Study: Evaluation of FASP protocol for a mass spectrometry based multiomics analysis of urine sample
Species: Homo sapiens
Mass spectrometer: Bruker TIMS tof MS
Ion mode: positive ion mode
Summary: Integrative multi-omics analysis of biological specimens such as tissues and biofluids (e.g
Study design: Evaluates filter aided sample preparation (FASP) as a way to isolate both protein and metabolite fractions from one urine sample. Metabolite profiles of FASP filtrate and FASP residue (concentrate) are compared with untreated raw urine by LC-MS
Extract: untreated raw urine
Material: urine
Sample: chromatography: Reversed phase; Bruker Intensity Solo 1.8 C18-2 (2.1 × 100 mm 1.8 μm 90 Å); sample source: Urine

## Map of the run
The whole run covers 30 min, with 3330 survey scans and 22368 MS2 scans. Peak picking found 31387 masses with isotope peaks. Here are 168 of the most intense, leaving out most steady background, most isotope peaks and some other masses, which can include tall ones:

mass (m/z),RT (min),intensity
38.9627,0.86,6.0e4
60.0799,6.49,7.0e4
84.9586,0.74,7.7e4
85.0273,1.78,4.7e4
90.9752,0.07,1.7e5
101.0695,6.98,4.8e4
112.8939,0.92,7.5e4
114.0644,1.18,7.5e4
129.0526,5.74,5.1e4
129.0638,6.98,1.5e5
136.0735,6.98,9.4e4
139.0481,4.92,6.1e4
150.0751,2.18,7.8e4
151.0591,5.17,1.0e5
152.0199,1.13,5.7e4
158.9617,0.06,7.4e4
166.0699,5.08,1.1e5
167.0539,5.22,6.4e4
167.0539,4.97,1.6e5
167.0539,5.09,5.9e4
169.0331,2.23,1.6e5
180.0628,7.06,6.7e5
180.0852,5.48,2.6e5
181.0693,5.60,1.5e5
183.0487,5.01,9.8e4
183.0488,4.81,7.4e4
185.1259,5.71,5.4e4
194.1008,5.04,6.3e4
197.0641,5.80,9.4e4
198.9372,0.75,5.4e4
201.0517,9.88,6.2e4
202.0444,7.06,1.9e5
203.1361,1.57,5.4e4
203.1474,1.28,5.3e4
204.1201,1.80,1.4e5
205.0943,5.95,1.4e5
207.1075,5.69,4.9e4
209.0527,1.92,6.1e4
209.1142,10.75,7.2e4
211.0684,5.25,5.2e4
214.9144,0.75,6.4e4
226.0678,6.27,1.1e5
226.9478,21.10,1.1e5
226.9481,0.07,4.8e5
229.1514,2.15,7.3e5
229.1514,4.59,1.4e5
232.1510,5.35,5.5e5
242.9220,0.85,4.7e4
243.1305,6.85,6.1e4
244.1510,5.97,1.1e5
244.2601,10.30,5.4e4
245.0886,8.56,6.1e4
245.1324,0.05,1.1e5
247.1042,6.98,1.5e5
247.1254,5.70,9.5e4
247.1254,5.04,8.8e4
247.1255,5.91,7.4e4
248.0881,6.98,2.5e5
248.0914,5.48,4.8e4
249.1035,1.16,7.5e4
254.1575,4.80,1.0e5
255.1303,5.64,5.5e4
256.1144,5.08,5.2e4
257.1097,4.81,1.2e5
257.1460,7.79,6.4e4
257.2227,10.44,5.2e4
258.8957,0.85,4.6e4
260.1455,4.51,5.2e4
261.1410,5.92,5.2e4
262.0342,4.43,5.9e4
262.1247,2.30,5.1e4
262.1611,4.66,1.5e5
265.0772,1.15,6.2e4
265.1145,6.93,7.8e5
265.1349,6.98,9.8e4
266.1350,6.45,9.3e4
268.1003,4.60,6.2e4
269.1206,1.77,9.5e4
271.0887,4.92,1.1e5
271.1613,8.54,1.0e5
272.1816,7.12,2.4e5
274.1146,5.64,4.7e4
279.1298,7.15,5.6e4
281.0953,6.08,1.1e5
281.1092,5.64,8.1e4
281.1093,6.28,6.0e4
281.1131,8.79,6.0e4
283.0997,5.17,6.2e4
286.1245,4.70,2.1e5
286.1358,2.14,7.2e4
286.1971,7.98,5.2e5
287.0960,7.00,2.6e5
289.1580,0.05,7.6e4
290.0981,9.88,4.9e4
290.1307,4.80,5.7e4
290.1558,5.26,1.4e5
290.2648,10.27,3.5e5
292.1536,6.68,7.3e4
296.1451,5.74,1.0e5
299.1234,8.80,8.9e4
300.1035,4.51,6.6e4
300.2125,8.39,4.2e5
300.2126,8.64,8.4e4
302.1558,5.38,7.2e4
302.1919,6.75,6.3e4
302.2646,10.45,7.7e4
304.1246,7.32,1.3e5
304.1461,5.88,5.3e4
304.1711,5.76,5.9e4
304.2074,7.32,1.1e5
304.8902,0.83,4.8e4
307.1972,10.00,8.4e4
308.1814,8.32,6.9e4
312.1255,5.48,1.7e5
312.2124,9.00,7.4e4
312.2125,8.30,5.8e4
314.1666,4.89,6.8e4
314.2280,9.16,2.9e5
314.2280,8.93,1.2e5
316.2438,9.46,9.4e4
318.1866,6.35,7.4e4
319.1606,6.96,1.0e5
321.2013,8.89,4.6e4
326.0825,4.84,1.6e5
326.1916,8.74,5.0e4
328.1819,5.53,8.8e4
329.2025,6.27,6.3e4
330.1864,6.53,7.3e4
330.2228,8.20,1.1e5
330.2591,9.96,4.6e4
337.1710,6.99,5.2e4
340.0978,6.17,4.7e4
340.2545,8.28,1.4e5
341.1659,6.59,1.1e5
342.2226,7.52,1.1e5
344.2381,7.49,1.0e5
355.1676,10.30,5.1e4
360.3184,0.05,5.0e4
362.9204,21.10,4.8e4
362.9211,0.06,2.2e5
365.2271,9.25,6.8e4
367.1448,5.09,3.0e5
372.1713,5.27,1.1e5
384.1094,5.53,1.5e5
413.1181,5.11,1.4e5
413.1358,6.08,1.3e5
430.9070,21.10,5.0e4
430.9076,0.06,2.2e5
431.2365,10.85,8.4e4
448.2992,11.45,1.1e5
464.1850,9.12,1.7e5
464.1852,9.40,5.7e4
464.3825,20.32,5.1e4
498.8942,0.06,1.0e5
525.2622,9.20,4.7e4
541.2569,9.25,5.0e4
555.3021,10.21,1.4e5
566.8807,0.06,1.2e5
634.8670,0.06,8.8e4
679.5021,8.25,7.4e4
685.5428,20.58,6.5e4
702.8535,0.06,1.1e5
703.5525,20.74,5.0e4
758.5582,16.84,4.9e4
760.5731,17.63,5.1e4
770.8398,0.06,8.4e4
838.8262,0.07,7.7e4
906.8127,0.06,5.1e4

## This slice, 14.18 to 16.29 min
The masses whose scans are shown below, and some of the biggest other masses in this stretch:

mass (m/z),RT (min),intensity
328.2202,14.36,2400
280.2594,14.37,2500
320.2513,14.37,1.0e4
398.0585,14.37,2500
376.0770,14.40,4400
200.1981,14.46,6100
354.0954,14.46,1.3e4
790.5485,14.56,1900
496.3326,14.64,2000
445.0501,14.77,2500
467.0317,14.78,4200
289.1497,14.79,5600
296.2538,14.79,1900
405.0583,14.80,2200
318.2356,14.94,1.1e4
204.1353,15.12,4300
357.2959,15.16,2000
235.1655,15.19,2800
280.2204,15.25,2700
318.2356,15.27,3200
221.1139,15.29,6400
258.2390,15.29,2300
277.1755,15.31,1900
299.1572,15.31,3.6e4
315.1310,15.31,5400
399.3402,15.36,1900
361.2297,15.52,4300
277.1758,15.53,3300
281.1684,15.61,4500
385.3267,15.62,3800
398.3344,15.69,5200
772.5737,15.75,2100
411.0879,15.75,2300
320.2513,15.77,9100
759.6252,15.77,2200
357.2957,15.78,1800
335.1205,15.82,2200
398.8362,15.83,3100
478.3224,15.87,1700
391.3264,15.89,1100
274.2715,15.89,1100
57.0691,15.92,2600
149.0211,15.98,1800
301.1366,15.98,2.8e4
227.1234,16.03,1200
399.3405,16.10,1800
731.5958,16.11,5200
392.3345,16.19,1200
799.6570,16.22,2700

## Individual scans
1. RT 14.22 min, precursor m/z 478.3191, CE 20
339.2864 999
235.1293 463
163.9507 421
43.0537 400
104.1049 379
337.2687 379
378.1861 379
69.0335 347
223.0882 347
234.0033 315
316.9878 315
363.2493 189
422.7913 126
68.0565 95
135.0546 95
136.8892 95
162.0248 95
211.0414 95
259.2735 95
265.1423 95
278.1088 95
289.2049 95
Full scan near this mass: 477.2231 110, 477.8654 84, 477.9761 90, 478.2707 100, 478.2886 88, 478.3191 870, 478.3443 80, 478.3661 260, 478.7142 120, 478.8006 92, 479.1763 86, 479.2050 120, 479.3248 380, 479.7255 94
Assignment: Fragments with one fitting formula: 104.1049 C5H14NO+, 43.0537 C3H7+. Often a marker: 104.1049 (choline); isomers are possible. The spectrum may be mixed.

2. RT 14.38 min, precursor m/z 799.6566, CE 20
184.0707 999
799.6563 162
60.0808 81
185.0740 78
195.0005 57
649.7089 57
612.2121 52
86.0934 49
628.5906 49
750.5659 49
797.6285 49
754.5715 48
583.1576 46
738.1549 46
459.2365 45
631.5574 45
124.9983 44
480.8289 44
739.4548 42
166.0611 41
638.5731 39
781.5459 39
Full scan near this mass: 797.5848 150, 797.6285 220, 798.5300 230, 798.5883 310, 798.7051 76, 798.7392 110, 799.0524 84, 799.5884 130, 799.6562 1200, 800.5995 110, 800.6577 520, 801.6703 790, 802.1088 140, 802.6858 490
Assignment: Tentative composition C46H92N2O6P+.
Fragment ions:
- 799.6563: C46H92N2O6P+ precursor
- 184.0707: C5H15NO4P+
- 166.0611: C5H13NO3P+
- 60.0808: C3H10N+

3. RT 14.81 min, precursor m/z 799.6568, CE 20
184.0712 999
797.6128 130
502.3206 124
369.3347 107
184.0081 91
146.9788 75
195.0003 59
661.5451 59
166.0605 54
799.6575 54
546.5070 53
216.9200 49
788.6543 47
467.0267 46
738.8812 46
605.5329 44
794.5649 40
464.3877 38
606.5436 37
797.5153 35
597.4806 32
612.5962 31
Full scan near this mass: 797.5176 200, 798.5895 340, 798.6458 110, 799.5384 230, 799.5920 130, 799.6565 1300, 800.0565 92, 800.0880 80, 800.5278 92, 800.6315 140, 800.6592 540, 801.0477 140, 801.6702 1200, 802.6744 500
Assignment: Probably SM 41:2;O2, C46H91N2O6P, as [M+H]+. This scan alone may not settle the call.
Fragment ions:
- 799.6575: C46H92N2O6P+ precursor
- 661.5451: C38H78O6P+
- 502.3206: C26H49NO6P+
- 184.0712: C5H15NO4P+
- 166.0605: C5H13NO3P+

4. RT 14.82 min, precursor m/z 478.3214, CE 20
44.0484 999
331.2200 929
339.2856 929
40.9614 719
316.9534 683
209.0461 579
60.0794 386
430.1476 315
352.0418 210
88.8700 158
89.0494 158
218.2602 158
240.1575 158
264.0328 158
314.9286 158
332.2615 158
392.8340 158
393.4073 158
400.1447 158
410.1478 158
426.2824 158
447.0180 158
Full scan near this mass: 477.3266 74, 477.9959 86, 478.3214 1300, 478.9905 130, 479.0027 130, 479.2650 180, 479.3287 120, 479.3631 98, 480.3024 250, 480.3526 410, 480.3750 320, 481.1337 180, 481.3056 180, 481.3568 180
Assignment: Mass differences fit C6H10O4 to 332.2615. Fragments with one fitting formula: 60.0794 C3H10N+, 44.0484 C2H6N+. Tentative formulas, best first: C24H49NO6P+, score 0.08.

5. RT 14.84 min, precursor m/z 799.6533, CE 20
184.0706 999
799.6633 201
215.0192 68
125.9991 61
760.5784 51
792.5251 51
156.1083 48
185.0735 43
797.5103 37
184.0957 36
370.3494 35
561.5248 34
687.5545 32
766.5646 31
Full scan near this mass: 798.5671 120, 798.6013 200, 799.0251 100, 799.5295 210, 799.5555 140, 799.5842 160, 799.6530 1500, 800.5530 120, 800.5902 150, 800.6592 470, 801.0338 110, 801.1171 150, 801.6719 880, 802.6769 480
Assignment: Probably SM 41:2;O2, C46H91N2O6P, as [M+H]+. This scan alone may not settle the call.
Fragment ions:
- 799.6633: C46H92N2O6P+ precursor
- 215.0192: C7H8N2O4P+
- 184.0706: C5H15NO4P+

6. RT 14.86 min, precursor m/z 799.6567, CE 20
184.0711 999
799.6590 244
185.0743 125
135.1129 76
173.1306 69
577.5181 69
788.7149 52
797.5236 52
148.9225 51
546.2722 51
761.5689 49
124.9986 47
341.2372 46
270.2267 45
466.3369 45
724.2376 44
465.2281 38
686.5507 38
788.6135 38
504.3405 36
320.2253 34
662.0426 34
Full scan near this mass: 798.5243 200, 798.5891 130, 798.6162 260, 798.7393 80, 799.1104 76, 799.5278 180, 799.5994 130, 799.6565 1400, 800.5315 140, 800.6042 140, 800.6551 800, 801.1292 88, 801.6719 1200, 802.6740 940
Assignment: Probably SM 41:2;O2, C46H91N2O6P, as [M+H]+. This scan alone may not settle the call.
Fragment ions:
- 799.6590: C46H92N2O6P+ precursor
- 184.0711: C5H15NO4P+
- 173.1306: C13H17+
- 135.1129: C5H15N2O2+

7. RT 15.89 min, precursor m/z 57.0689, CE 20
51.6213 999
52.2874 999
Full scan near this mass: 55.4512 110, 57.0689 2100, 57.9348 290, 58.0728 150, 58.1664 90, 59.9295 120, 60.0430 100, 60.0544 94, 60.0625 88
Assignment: Tentative composition C4H9+. Possibly formed in the source. Much of the strong signal is not assigned to this ion.

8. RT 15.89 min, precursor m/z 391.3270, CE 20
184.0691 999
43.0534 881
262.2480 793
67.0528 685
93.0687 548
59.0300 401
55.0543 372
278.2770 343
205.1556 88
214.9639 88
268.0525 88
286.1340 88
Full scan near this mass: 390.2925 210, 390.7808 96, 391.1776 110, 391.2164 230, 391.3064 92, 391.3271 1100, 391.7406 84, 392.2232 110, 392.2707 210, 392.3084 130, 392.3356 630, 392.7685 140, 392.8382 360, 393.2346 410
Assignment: Fragments with one fitting formula: 55.0543 C4H7+, 43.0534 C3H7+.

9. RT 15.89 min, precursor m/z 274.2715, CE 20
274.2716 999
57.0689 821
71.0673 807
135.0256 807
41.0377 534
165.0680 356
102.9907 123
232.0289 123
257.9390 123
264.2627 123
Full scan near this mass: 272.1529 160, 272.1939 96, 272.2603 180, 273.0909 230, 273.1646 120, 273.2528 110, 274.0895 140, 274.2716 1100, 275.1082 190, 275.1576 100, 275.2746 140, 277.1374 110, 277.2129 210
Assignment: Tentative composition C16H36NO2+. This scan alone may not settle the call.

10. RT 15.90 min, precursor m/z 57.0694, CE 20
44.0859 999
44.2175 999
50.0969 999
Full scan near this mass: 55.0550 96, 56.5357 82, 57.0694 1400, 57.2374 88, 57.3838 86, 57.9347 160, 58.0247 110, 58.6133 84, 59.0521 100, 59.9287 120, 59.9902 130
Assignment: Tentative composition C4H9+. Possibly formed in the source.

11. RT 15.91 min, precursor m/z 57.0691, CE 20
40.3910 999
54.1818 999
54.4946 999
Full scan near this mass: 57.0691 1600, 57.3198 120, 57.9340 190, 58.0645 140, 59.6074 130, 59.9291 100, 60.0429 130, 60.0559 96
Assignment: Tentative composition C4H9+. Possibly formed in the source. Much of the strong signal is not assigned to this ion.

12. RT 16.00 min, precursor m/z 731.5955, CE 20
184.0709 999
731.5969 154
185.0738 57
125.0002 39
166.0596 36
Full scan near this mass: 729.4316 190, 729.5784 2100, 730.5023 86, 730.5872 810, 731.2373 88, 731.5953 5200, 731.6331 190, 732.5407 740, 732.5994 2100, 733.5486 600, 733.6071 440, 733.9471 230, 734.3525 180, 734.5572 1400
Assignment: Ion formula C41H84N2O6P+; adduct and structure open. Likely class: Sphingolipids. This scan alone may not settle the call.
Fragment ions:
- 731.5969: C41H84N2O6P+ precursor
- 184.0709: C5H15NO4P+

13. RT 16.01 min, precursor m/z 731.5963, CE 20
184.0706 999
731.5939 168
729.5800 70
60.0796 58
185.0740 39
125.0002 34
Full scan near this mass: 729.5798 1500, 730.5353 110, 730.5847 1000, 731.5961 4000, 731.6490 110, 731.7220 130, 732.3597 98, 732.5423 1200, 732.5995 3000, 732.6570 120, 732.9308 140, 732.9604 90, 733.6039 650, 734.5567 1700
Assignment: Ion formula C41H84N2O6P+; adduct and structure open. Likely class: Sphingolipids. This scan alone may not settle the call.
Fragment ions:
- 731.5939: C41H84N2O6P+ precursor
- 184.0706: C5H15NO4P+
- 60.0796: C3H10N+

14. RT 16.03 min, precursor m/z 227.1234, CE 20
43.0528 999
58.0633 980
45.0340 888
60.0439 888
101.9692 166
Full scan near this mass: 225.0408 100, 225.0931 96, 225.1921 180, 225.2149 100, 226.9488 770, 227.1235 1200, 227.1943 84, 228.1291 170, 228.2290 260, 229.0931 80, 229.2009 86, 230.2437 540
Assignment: Fragments with one fitting formula: 60.0439 C2H6NO+, 58.0633 C3H8N+, 45.0340 C2H5O+, 43.0528 C3H7+. Tentative formulas, best first: C7H19N2O6+, score 0.26.

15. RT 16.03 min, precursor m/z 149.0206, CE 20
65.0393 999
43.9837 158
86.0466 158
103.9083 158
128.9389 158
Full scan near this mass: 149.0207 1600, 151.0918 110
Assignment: Fragments with one fitting formula: 65.0393 C5H5+. Tentative formulas, best first: C8H5O3+, score 0.52. Top candidate: [M+H]+ of C8H4O3.

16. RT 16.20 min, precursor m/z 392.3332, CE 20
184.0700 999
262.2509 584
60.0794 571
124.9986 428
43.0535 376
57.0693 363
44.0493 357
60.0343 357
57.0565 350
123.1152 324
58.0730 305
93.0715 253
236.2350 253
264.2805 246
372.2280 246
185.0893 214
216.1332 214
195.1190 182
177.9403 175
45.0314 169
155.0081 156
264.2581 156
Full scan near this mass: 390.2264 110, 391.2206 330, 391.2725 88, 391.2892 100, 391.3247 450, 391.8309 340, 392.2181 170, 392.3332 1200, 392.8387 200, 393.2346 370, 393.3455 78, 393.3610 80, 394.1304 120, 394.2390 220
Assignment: Fragments with one fitting formula: 60.0794 C3H10N+, 57.0693 C4H9+, 45.0314 C2H5O+, 44.0493 C2H6N+, 43.0535 C3H7+.

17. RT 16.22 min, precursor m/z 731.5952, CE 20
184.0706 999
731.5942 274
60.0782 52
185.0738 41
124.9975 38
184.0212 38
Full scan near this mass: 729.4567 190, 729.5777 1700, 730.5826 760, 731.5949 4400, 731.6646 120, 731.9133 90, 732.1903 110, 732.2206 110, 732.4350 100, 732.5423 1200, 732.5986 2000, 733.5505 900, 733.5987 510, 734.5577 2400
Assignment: Ion formula C41H84N2O6P+; adduct and structure open. Likely class: Sphingolipids. This scan alone may not settle the call.
Fragment ions:
- 731.5942: C41H84N2O6P+ precursor
- 184.0706: C5H15NO4P+

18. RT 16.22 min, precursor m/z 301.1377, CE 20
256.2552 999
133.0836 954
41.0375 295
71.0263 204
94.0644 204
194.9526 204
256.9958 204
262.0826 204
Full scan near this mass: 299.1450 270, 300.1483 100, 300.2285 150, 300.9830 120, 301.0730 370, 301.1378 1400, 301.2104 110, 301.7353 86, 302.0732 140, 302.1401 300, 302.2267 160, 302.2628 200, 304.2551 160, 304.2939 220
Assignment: Tentative composition C16H22NaO4+. This scan alone may not settle the call.

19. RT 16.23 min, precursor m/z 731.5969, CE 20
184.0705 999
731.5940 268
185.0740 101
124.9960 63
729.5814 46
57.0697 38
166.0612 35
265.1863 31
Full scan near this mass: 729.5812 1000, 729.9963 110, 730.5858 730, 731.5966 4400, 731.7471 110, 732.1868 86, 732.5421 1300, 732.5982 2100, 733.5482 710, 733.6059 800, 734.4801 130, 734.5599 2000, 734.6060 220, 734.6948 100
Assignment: Ion formula C41H84N2O6P+; adduct and structure open. Likely class: Sphingolipids. This scan alone may not settle the call.
Fragment ions:
- 731.5940: C41H84N2O6P+ precursor
- 184.0705: C5H15NO4P+
- 124.9960: C4HN2O3+

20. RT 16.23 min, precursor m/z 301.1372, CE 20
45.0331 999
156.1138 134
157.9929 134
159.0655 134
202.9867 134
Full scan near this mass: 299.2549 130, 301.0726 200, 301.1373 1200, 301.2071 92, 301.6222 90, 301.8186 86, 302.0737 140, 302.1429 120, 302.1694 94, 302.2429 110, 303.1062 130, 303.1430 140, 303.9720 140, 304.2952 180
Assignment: Tentatively MEHP, CCCCC(CC)COC(=O)c1ccccc1C(=O)O (C16H22O4, [M+Na]+). This scan alone may not settle the call.
Fragment ions:
- 159.0655: C7H11O4+
- 45.0331: C2H5O+
Ranked candidates for C16H22O4 [M+Na]+:
- MEHP, CCCCC(CC)COC(=O)c1ccccc1C(=O)O, p=59%
- Diisobutyl phthalate, CC(C)COC(=O)c1ccccc1C(=O)OCC(C)C, p=7%
- none of these, p=34%

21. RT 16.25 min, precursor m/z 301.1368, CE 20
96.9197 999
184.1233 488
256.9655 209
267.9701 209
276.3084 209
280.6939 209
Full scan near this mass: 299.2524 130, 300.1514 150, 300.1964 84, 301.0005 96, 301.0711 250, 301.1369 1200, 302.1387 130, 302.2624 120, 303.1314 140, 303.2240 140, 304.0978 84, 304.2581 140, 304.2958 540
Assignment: Tentative composition C16H22NaO4+. This scan alone may not settle the call.

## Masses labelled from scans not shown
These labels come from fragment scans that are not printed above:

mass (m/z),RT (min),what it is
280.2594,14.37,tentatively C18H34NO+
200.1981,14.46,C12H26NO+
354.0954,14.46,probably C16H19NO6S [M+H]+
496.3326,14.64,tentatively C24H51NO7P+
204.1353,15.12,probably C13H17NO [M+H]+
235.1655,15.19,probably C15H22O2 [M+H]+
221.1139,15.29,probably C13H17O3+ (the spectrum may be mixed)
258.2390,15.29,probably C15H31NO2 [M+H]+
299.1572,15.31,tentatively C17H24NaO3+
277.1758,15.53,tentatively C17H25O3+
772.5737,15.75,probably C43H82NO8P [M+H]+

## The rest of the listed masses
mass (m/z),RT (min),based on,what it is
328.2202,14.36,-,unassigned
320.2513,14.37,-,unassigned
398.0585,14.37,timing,probably [M+2Na-H]+ of the molecule that gives 354.0954 (C16H19NO6S)
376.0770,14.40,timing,probably [M+Na]+ of the molecule that gives 354.0954 (C16H19NO6S)
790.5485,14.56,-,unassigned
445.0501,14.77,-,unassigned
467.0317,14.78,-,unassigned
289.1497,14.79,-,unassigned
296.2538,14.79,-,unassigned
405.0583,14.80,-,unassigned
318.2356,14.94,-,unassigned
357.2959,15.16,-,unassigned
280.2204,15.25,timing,probably [M+Na]+ of the molecule that gives 258.2390 (C15H31NO2)
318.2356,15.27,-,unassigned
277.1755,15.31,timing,probably [M+H]+ of the molecule that gives 299.1572 (tentatively C17H24O3)
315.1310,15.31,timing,probably [M+K]+ of the molecule that gives 299.1572 (tentatively C17H24O3)
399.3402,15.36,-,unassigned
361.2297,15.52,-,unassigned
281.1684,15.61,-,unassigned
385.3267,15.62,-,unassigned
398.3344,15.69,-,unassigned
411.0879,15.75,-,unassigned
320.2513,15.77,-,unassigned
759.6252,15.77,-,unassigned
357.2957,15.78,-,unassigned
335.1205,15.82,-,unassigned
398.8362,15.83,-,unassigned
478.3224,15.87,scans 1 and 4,unassigned
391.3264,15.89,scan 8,unassigned
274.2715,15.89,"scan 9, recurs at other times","tentatively C16H36NO2+ (perhaps background, or a peak's tail)"
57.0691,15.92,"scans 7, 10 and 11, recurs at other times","tentatively C4H9+ (the spectrum may be mixed) (perhaps background, or a peak's tail)"
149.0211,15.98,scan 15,unassigned
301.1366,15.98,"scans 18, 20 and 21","tentatively MEHP, C16H22O4 [M+Na]+, usually a lab contaminant"
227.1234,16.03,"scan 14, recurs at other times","unassigned (perhaps background, or a peak's tail)"
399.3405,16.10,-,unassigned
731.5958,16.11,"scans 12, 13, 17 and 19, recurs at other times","probably C41H84N2O6P+ (perhaps background, or a peak's tail)"
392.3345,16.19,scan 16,unassigned
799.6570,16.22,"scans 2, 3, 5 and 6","likely SM 41:2;O2, C46H91N2O6P [M+H]+"

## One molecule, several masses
- At 14.46 min, 3 masses probably come from one molecule, C16H19NO6S: 354.0954 [M+H]+, 376.0770 [M+Na]+ and 398.0585 [M+2Na-H]+.
- At 15.29 min, 2 masses probably come from one molecule, C15H31NO2: 258.2390 [M+H]+ and 280.2204 [M+Na]+.
- At 15.31 min, 3 masses probably come from one molecule, C17H24O3: 299.1572 [M+Na]+, 277.1755 [M+H]+ and 315.1310 [M+K]+.